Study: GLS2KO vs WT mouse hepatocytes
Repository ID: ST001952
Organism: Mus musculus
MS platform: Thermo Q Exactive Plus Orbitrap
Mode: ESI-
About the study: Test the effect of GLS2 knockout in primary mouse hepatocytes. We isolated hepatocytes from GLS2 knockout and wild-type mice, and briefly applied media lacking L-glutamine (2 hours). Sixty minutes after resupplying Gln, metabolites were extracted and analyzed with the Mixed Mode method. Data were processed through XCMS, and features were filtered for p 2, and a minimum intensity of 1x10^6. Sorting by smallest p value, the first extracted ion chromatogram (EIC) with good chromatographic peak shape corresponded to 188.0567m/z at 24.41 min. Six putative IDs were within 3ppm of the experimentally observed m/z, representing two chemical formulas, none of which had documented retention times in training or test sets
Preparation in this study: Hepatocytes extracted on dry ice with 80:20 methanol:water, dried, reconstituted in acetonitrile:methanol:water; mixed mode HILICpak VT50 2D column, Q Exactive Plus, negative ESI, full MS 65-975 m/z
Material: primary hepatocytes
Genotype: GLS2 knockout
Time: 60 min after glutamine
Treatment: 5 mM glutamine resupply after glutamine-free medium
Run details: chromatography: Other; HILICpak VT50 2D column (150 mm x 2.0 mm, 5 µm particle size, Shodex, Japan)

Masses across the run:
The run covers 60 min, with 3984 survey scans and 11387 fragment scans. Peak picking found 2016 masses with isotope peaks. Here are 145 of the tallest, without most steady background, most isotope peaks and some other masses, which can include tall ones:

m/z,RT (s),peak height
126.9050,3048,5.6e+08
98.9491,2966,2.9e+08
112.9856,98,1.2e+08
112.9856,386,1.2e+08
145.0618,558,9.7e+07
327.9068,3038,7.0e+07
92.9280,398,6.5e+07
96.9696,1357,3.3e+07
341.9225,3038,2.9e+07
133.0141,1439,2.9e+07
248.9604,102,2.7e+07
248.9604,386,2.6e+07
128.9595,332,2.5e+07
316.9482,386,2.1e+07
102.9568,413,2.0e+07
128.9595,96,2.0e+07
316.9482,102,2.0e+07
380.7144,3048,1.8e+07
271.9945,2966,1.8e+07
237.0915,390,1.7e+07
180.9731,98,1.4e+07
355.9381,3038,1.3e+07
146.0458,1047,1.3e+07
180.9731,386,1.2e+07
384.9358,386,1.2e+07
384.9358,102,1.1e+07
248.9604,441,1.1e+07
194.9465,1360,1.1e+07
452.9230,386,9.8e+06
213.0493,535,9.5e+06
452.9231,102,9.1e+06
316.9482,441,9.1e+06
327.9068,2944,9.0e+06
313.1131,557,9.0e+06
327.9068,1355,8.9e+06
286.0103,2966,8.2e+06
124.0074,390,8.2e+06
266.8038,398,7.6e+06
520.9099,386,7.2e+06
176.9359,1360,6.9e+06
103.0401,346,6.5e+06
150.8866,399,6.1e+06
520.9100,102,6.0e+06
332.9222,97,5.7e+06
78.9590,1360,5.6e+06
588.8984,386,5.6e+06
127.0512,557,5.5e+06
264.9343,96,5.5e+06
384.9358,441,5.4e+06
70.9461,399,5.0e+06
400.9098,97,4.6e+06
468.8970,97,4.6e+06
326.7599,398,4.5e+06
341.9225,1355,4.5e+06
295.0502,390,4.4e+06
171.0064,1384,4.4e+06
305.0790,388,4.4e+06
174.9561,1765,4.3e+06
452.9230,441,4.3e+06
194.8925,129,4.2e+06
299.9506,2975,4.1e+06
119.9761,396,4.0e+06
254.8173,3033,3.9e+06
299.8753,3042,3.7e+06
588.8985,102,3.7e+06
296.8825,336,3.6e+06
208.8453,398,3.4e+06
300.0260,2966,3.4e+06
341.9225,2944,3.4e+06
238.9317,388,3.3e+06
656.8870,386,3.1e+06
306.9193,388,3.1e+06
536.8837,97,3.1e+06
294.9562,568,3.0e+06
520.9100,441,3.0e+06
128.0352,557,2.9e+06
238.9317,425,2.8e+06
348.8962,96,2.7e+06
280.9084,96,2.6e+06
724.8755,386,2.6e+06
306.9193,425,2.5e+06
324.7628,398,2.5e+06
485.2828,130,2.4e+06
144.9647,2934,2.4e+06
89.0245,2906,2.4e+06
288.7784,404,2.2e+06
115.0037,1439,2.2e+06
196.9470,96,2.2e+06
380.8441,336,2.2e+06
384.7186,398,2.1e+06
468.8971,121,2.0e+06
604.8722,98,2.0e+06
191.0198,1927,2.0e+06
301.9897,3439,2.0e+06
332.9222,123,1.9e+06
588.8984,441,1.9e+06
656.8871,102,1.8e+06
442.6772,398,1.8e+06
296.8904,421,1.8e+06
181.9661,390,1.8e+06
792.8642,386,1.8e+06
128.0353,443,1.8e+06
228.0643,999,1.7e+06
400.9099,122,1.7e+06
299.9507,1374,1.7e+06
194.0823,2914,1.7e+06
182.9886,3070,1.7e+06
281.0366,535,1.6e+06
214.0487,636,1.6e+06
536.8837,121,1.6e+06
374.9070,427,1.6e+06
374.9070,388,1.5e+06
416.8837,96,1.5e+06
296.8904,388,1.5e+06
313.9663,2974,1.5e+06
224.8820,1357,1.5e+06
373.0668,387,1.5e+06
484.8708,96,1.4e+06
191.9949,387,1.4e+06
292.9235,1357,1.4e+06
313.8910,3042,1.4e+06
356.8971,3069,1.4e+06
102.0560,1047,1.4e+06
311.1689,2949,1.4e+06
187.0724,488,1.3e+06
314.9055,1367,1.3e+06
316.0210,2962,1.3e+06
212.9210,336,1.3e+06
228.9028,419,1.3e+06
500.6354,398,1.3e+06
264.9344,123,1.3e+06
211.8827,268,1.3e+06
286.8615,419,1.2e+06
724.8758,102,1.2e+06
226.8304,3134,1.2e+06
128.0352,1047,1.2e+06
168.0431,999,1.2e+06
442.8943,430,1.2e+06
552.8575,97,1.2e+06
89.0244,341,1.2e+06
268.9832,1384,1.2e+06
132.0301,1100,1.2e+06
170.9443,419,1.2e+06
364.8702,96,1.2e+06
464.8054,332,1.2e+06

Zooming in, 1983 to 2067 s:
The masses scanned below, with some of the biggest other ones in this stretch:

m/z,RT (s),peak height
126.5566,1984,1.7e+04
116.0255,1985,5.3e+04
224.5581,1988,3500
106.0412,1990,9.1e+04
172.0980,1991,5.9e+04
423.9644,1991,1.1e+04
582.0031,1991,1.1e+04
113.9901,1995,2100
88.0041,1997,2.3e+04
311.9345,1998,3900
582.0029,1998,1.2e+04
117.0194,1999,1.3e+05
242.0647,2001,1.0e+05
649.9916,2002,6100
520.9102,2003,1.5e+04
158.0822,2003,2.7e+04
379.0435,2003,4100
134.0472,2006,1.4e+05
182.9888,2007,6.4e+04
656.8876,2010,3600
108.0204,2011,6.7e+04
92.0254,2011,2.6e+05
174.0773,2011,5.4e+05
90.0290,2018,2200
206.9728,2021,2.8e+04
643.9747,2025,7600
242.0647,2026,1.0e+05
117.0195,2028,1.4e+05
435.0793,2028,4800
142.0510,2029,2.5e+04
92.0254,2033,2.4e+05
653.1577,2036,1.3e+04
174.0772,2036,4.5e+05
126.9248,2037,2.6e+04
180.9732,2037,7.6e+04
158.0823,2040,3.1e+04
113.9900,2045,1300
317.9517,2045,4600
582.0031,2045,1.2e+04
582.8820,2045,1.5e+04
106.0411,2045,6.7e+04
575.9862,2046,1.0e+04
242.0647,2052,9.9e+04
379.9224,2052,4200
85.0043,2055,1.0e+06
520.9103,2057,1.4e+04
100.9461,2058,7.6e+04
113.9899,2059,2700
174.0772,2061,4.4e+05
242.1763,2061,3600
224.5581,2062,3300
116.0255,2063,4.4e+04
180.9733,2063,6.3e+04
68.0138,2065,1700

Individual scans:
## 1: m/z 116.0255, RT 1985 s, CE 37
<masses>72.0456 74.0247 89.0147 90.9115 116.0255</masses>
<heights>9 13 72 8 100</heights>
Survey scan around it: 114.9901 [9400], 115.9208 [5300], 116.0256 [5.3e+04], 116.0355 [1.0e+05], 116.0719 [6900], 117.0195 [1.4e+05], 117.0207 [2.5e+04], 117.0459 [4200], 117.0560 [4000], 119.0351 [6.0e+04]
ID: C6H2N3-; most likely C6H3N3 as [M-H]-. No structure assigned. Estimated probability 0.90.

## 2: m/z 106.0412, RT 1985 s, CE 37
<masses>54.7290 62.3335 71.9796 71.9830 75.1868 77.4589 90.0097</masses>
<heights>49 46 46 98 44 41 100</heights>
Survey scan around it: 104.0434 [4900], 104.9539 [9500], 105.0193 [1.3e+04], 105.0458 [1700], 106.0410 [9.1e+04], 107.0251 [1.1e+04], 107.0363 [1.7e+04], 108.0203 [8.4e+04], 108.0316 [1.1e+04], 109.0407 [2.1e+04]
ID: Best ion formula, uncertain: C5H4N3-. Some main peaks are unassigned, so the spectrum may be mixed.

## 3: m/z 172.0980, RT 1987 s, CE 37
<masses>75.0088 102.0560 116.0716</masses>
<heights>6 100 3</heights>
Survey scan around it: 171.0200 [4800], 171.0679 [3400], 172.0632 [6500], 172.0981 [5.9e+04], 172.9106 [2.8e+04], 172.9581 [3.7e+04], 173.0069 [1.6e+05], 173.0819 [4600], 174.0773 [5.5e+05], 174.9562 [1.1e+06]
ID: C8H14NO3-; most likely C8H15NO3 as [M-H]-. No structure assigned. Estimated probability 0.98.
Assigned peaks: 75.0088 C2H3O3-; 102.0560 C4H8NO2-

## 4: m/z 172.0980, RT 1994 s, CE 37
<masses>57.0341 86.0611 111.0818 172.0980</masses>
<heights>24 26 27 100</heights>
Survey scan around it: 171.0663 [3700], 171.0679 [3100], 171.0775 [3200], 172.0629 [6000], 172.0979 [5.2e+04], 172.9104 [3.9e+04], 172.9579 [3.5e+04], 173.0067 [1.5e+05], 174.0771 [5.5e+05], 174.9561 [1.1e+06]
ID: C8H14NO3-; most likely C8H15NO3 as [M-H]-. No structure assigned. Estimated probability 0.88.
Assigned peaks: 57.0341 C3H5O-; 86.0611 C4H8NO-; 111.0818 C7H11O-; 172.0980 precursor

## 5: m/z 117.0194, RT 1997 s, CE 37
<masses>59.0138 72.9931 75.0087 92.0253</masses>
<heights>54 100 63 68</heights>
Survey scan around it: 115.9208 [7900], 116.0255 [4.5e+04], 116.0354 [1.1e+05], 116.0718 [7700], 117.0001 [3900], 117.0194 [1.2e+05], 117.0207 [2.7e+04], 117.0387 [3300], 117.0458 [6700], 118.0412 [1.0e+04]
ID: Composition C4H5O4-; not identified further. Estimated probability 1.00.
Assigned peaks: 59.0138 C2H3O2-; 72.9931 C2HO3-; 75.0087 C2H3O3-

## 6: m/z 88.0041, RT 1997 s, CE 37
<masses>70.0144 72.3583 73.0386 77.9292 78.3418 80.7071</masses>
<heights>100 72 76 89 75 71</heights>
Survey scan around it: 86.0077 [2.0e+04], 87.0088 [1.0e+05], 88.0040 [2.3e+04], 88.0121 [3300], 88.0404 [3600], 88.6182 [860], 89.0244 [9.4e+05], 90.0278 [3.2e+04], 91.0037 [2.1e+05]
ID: C2H2NO3-; most likely C2H3NO3 as [M-H]-. No structure assigned. Some main peaks are unassigned, so the spectrum may be mixed.

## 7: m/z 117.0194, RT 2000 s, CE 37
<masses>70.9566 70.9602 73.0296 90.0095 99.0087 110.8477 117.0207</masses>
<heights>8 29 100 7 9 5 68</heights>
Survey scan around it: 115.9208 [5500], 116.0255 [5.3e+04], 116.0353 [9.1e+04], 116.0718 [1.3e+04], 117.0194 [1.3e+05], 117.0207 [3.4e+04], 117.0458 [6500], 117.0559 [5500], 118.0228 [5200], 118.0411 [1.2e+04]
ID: C4H5O4-; most likely C4H6O4 as [M-H]-. No structure assigned. Estimated probability 0.96.
Assigned peaks: 73.0296 C3H5O2-; 99.0087 C4H3O3-; 117.0207 precursor
Chance of each structure for C4H6O4 [M-H]-: Succinic acid, O=C(O)CCC(=O)O: 29%; Methylmalonic acid, CC(C(=O)O)C(=O)O: 4%; something else: 67%

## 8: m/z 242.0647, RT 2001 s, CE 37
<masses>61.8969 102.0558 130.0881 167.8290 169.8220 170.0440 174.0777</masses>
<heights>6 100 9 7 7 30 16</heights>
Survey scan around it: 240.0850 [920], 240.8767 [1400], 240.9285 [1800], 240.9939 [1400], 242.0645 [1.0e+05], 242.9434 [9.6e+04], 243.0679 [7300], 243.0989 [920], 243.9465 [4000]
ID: C8H13NNaO6-; most likely C7H13NO4 as [M-H+HCOONa]-. No structure assigned. Another ion of the same compound would help confirm this. Estimated probability 0.92.
Assigned peaks: 102.0558 C4H8NO2-; 130.0881 C6H12NO2-; 170.0440 C5H9NNaO4-; 174.0777 C7H12NO4-

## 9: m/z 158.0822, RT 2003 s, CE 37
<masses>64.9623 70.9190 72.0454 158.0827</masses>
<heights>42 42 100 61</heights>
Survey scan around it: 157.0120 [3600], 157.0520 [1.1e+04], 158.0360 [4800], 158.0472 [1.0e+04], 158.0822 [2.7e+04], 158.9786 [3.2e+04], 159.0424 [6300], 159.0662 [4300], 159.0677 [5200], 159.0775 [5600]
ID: C7H12NO3-; most likely C7H13NO3 as [M-H]-. No structure assigned. Estimated probability 0.73.
Assigned peaks: 72.0454 C3H6NO-; 158.0827 precursor

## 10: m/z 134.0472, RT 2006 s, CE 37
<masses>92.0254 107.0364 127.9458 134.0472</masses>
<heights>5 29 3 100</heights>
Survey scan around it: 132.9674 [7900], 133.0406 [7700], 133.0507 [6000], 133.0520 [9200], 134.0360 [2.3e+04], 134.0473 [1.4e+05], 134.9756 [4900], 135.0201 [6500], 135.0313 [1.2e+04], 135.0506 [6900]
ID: C5H4N5-; most likely C5H5N5 as [M-H]-. No structure assigned. Estimated probability 0.98.
Assigned peaks: 92.0254 C4H2N3-; 107.0364 C4H3N4-; 134.0472 precursor
Chance of each structure for C5H5N5 [M-H]-: Adenine, Nc1nc[nH]c2ncnc1-2: 26%; 1H-Pyrazolo[3,4-d]pyrimidin-4-amine, Nc1ncnc2[nH]ncc12: 7%; something else: 67%

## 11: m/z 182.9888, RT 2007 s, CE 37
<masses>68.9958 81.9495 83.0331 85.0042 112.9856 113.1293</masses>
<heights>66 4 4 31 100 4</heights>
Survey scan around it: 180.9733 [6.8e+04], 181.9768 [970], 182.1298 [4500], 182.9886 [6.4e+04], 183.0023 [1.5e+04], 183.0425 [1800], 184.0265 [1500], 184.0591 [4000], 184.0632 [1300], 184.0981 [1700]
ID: Composition C3HF6O2-; not identified further. Estimated probability 0.99.
Assigned peaks: 68.9958 CF3-; 112.9856 C2F3O2-

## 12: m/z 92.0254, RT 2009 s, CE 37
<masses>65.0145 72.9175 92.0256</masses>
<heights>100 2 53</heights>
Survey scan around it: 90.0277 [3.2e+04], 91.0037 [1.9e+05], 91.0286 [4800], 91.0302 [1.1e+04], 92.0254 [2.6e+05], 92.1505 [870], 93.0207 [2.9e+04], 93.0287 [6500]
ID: C4H2N3-; most likely C4H3N3 as [M-H]-. No structure assigned. Estimated probability 0.90.
Assigned peaks: 65.0145 C3HN2-; 92.0256 precursor
Chance of each structure for C4H3N3 [M-H]-: 2-(aminomethylidene)propanedinitrile, N#CC(C#N)=CN: 14%; something else: 86%

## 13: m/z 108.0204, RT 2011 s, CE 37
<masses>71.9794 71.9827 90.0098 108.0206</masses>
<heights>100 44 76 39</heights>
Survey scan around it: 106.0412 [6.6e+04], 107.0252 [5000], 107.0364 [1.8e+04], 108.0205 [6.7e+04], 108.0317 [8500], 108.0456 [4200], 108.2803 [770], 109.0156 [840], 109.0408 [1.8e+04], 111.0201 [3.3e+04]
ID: Best ion formula, uncertain: C4H2N3O-. Some main peaks are unassigned, so the spectrum may be mixed.

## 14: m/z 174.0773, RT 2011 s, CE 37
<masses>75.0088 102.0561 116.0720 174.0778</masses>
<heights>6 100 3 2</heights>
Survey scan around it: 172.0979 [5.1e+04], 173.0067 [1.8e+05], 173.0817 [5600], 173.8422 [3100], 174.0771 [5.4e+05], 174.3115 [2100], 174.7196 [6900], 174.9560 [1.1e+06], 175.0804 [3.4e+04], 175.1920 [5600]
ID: C7H12NO4-; most likely C7H13NO4 as [M-H]-. No structure assigned. Estimated probability 0.98. Class: Carboxylic acids and derivatives.
Assigned peaks: 75.0088 C2H3O3-; 102.0561 C4H8NO2-; 174.0778 precursor

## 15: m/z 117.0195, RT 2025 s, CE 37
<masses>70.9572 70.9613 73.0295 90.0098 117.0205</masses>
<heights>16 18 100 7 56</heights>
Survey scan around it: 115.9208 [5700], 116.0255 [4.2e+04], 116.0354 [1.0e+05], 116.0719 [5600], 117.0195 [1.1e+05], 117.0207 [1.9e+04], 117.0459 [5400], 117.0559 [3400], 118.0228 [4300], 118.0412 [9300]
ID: C4H5O4-; most likely C4H6O4 as [M-H]-. No structure assigned. Estimated probability 0.96.
Assigned peaks: 73.0295 C3H5O2-; 117.0205 precursor
Chance of each structure for C4H6O4 [M-H]-: Succinic acid, O=C(O)CCC(=O)O: 29%; Methylmalonic acid, CC(C(=O)O)C(=O)O: 4%; something else: 67%

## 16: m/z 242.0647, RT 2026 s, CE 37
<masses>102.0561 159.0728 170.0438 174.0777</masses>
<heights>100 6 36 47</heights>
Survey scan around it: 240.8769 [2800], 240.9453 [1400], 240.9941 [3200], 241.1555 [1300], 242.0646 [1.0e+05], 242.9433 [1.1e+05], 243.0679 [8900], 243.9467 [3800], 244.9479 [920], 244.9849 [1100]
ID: C8H13NNaO6-; most likely C7H13NO4 as [M-H+HCOONa]-. No structure assigned. Another ion of the same compound would help confirm this. Estimated probability 0.92.
Assigned peaks: 102.0561 C4H8NO2-; 170.0438 C5H9NNaO4-; 174.0777 C7H12NO4-

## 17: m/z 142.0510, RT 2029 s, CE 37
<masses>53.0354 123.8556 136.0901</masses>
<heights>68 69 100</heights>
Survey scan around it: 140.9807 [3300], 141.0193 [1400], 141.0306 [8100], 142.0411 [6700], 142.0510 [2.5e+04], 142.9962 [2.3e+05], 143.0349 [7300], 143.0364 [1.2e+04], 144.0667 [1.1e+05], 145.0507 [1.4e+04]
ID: Best ion formula, uncertain: C6H8NO3-. Some main peaks are unassigned, so the spectrum may be mixed.

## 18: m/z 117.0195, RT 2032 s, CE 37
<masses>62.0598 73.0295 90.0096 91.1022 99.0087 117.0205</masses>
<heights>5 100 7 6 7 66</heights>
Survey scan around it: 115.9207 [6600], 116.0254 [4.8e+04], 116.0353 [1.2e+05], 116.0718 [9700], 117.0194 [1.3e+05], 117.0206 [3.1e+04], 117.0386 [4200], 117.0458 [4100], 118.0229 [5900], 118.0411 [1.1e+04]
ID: C4H5O4-; most likely C4H6O4 as [M-H]-. No structure assigned. Estimated probability 0.99.
Assigned peaks: 73.0295 C3H5O2-; 99.0087 C4H3O3-; 117.0205 precursor
Chance of each structure for C4H6O4 [M-H]-: Succinic acid, O=C(O)CCC(=O)O: 30%; Methylmalonic acid, CC(C(=O)O)C(=O)O: 4%; something else: 66%

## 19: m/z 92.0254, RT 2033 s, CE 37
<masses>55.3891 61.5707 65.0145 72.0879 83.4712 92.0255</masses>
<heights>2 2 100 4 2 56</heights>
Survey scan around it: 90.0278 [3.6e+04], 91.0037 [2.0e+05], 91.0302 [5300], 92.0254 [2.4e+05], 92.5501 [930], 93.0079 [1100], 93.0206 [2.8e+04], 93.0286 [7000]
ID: Composition C4H2N3-; not identified further. Possibly formed in the source. Estimated probability 0.91.
Assigned peaks: 65.0145 C3HN2-; 92.0255 precursor

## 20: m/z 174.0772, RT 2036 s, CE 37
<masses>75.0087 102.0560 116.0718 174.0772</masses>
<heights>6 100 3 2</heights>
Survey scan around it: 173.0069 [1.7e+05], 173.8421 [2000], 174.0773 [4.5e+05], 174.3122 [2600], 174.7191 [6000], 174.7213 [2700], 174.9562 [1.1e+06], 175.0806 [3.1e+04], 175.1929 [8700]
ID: C7H12NO4-; most likely C7H13NO4 as [M-H]-. No structure assigned. Estimated probability 0.98.
Assigned peaks: 75.0087 C2H3O3-; 102.0560 C4H8NO2-; 174.0772 precursor

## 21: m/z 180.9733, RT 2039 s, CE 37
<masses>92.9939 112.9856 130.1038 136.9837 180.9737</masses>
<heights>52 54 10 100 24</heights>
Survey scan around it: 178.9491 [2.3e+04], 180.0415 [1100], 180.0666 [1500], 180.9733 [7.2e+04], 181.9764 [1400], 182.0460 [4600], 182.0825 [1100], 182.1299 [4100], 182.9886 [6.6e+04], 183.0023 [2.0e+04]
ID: Reads as inorganic or metal-containing ion. Estimated probability 0.80.

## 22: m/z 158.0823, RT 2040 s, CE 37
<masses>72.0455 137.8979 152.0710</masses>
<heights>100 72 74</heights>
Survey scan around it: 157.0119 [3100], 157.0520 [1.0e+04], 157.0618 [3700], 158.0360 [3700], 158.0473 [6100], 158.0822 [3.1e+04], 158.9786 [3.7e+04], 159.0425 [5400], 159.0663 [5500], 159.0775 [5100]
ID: Composition C7H12NO3-; not identified further.

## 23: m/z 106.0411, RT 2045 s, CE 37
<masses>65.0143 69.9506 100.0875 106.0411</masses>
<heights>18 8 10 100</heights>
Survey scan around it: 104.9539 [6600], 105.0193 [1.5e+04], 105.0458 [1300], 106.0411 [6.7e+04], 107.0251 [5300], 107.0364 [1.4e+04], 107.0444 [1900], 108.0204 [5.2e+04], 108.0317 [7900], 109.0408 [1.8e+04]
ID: Composition C5H4N3-; not identified further. Estimated probability 0.93.
Assigned peaks: 65.0143 C3HN2-; 106.0411 precursor

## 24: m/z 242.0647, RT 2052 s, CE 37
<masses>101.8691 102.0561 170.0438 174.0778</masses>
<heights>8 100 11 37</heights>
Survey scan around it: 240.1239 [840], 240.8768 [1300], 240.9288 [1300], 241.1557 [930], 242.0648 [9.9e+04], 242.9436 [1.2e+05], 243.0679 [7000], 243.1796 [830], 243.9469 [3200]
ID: C8H13NNaO6-; most likely C7H13NO4 as [M-H+HCOONa]-. No structure assigned. Another ion of the same compound would help confirm this. Estimated probability 0.92.
Assigned peaks: 102.0561 C4H8NO2-; 170.0438 C5H9NNaO4-; 174.0778 C7H12NO4-

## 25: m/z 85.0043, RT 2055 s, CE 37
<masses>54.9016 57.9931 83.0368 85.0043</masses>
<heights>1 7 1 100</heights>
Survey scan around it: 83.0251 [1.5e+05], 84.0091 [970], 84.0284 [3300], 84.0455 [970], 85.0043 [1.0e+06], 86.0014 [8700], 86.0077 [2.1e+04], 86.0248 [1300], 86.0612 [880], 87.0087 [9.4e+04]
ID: C2HN2O2-; most likely C2H2N2O2 as [M-H]-. No structure assigned. Estimated probability 0.93.
Assigned peaks: 57.9931 CNO2-; 85.0043 precursor
Chance of each structure for C2H2N2O2 [M-H]-: 1-cyano-N-hydroxyformamide, N#CC(=O)NO: 28%; something else: 72%

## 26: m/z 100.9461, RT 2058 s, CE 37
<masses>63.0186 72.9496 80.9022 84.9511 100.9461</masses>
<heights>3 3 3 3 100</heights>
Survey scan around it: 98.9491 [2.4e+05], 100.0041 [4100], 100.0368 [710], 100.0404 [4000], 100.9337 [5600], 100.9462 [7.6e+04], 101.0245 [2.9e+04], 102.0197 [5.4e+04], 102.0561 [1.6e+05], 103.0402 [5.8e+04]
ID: Reads as inorganic or metal-containing ion. Estimated probability 0.65.

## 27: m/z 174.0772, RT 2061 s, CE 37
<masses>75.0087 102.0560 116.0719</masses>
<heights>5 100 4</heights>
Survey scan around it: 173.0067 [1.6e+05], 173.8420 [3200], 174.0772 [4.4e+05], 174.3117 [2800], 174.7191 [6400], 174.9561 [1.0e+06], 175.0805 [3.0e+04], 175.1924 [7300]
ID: C7H12NO4-; most likely C7H13NO4 as [M-H]-. No structure assigned. Estimated probability 0.98.
Assigned peaks: 75.0087 C2H3O3-; 102.0560 C4H8NO2-; 116.0719 C5H10NO2-

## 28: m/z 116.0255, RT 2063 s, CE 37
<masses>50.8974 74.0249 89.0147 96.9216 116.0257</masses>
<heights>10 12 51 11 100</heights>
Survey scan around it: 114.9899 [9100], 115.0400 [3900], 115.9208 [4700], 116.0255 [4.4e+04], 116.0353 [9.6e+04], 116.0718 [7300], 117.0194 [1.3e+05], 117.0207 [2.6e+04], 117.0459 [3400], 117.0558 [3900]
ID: C6H2N3-; most likely C6H3N3 as [M-H]-. No structure assigned. Estimated probability 0.76. The spectrum may be mixed.

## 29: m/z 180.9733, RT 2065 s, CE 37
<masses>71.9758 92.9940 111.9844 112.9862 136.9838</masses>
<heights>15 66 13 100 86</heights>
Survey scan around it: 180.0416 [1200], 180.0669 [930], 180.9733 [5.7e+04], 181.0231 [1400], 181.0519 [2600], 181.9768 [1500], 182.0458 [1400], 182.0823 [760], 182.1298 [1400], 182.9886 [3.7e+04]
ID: Reads as inorganic or metal-containing ion. Estimated probability 0.80.

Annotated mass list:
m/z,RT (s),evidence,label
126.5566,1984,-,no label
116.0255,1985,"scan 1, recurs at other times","probably C6H3N3 [M-H]- (perhaps background, or a peak's tail)"
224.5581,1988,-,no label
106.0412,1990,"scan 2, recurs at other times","tentatively C5H4N3- (the spectrum may be mixed) (perhaps background, or a peak's tail)"
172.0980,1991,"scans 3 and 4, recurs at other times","probably C8H15NO3 [M-H]- (perhaps background, or a peak's tail)"
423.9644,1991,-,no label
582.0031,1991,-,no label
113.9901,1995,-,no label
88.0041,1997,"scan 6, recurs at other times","probably C2H3NO3 [M-H]- (the spectrum may be mixed) (perhaps background, or a peak's tail)"
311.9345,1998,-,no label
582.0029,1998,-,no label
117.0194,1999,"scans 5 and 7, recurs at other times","probably C4H6O4 [M-H]- (perhaps background, or a peak's tail)"
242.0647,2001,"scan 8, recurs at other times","probably C7H13NO4 [M-H+HCOONa]- (perhaps background, or a peak's tail)"
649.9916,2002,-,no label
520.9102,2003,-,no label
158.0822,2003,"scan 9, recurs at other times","probably C7H13NO3 [M-H]- (perhaps background, or a peak's tail)"
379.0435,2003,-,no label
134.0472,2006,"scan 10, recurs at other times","probably C5H5N5 [M-H]- (perhaps background, or a peak's tail)"
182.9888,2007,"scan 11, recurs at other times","C3HF6O2- (perhaps background, or a peak's tail)"
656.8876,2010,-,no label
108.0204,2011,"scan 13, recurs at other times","tentatively C4H2N3O- (the spectrum may be mixed) (perhaps background, or a peak's tail)"
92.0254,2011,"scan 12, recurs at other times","probably C4H3N3 [M-H]- (perhaps background, or a peak's tail)"
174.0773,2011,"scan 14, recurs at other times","probably C7H13NO4 [M-H]- (perhaps background, or a peak's tail)"
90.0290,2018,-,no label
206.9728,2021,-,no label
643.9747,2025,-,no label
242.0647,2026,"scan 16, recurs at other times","probably C7H13NO4 [M-H+HCOONa]- (perhaps background, or a peak's tail)"
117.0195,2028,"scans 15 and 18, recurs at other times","probably C4H6O4 [M-H]- (perhaps background, or a peak's tail)"
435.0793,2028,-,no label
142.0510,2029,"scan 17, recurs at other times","tentatively C6H8NO3- (the spectrum may be mixed) (perhaps background, or a peak's tail)"
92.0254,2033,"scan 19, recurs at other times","probably C4H2N3- (perhaps background, or a peak's tail)"
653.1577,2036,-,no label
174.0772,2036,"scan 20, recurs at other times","probably C7H13NO4 [M-H]- (perhaps background, or a peak's tail)"
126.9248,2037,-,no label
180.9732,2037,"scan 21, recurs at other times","probably an inorganic or metal-containing ion (perhaps background, or a peak's tail)"
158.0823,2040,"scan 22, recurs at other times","probably C7H12NO3- (perhaps background, or a peak's tail)"
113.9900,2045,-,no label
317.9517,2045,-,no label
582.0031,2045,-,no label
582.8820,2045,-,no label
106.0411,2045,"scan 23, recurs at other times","C5H4N3- (perhaps background, or a peak's tail)"
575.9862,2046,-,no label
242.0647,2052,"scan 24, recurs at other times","probably C7H13NO4 [M-H+HCOONa]- (perhaps background, or a peak's tail)"
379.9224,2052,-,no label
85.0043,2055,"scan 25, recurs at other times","probably C2H2N2O2 [M-H]- (perhaps background, or a peak's tail)"
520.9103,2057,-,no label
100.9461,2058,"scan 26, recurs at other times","probably an inorganic or metal-containing ion (perhaps background, or a peak's tail)"
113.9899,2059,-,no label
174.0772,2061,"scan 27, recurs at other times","probably C7H13NO4 [M-H]- (perhaps background, or a peak's tail)"
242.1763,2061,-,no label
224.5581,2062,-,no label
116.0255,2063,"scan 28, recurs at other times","probably C6H3N3 [M-H]- (the spectrum may be mixed) (perhaps background, or a peak's tail)"
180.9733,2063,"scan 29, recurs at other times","probably an inorganic or metal-containing ion (perhaps background, or a peak's tail)"
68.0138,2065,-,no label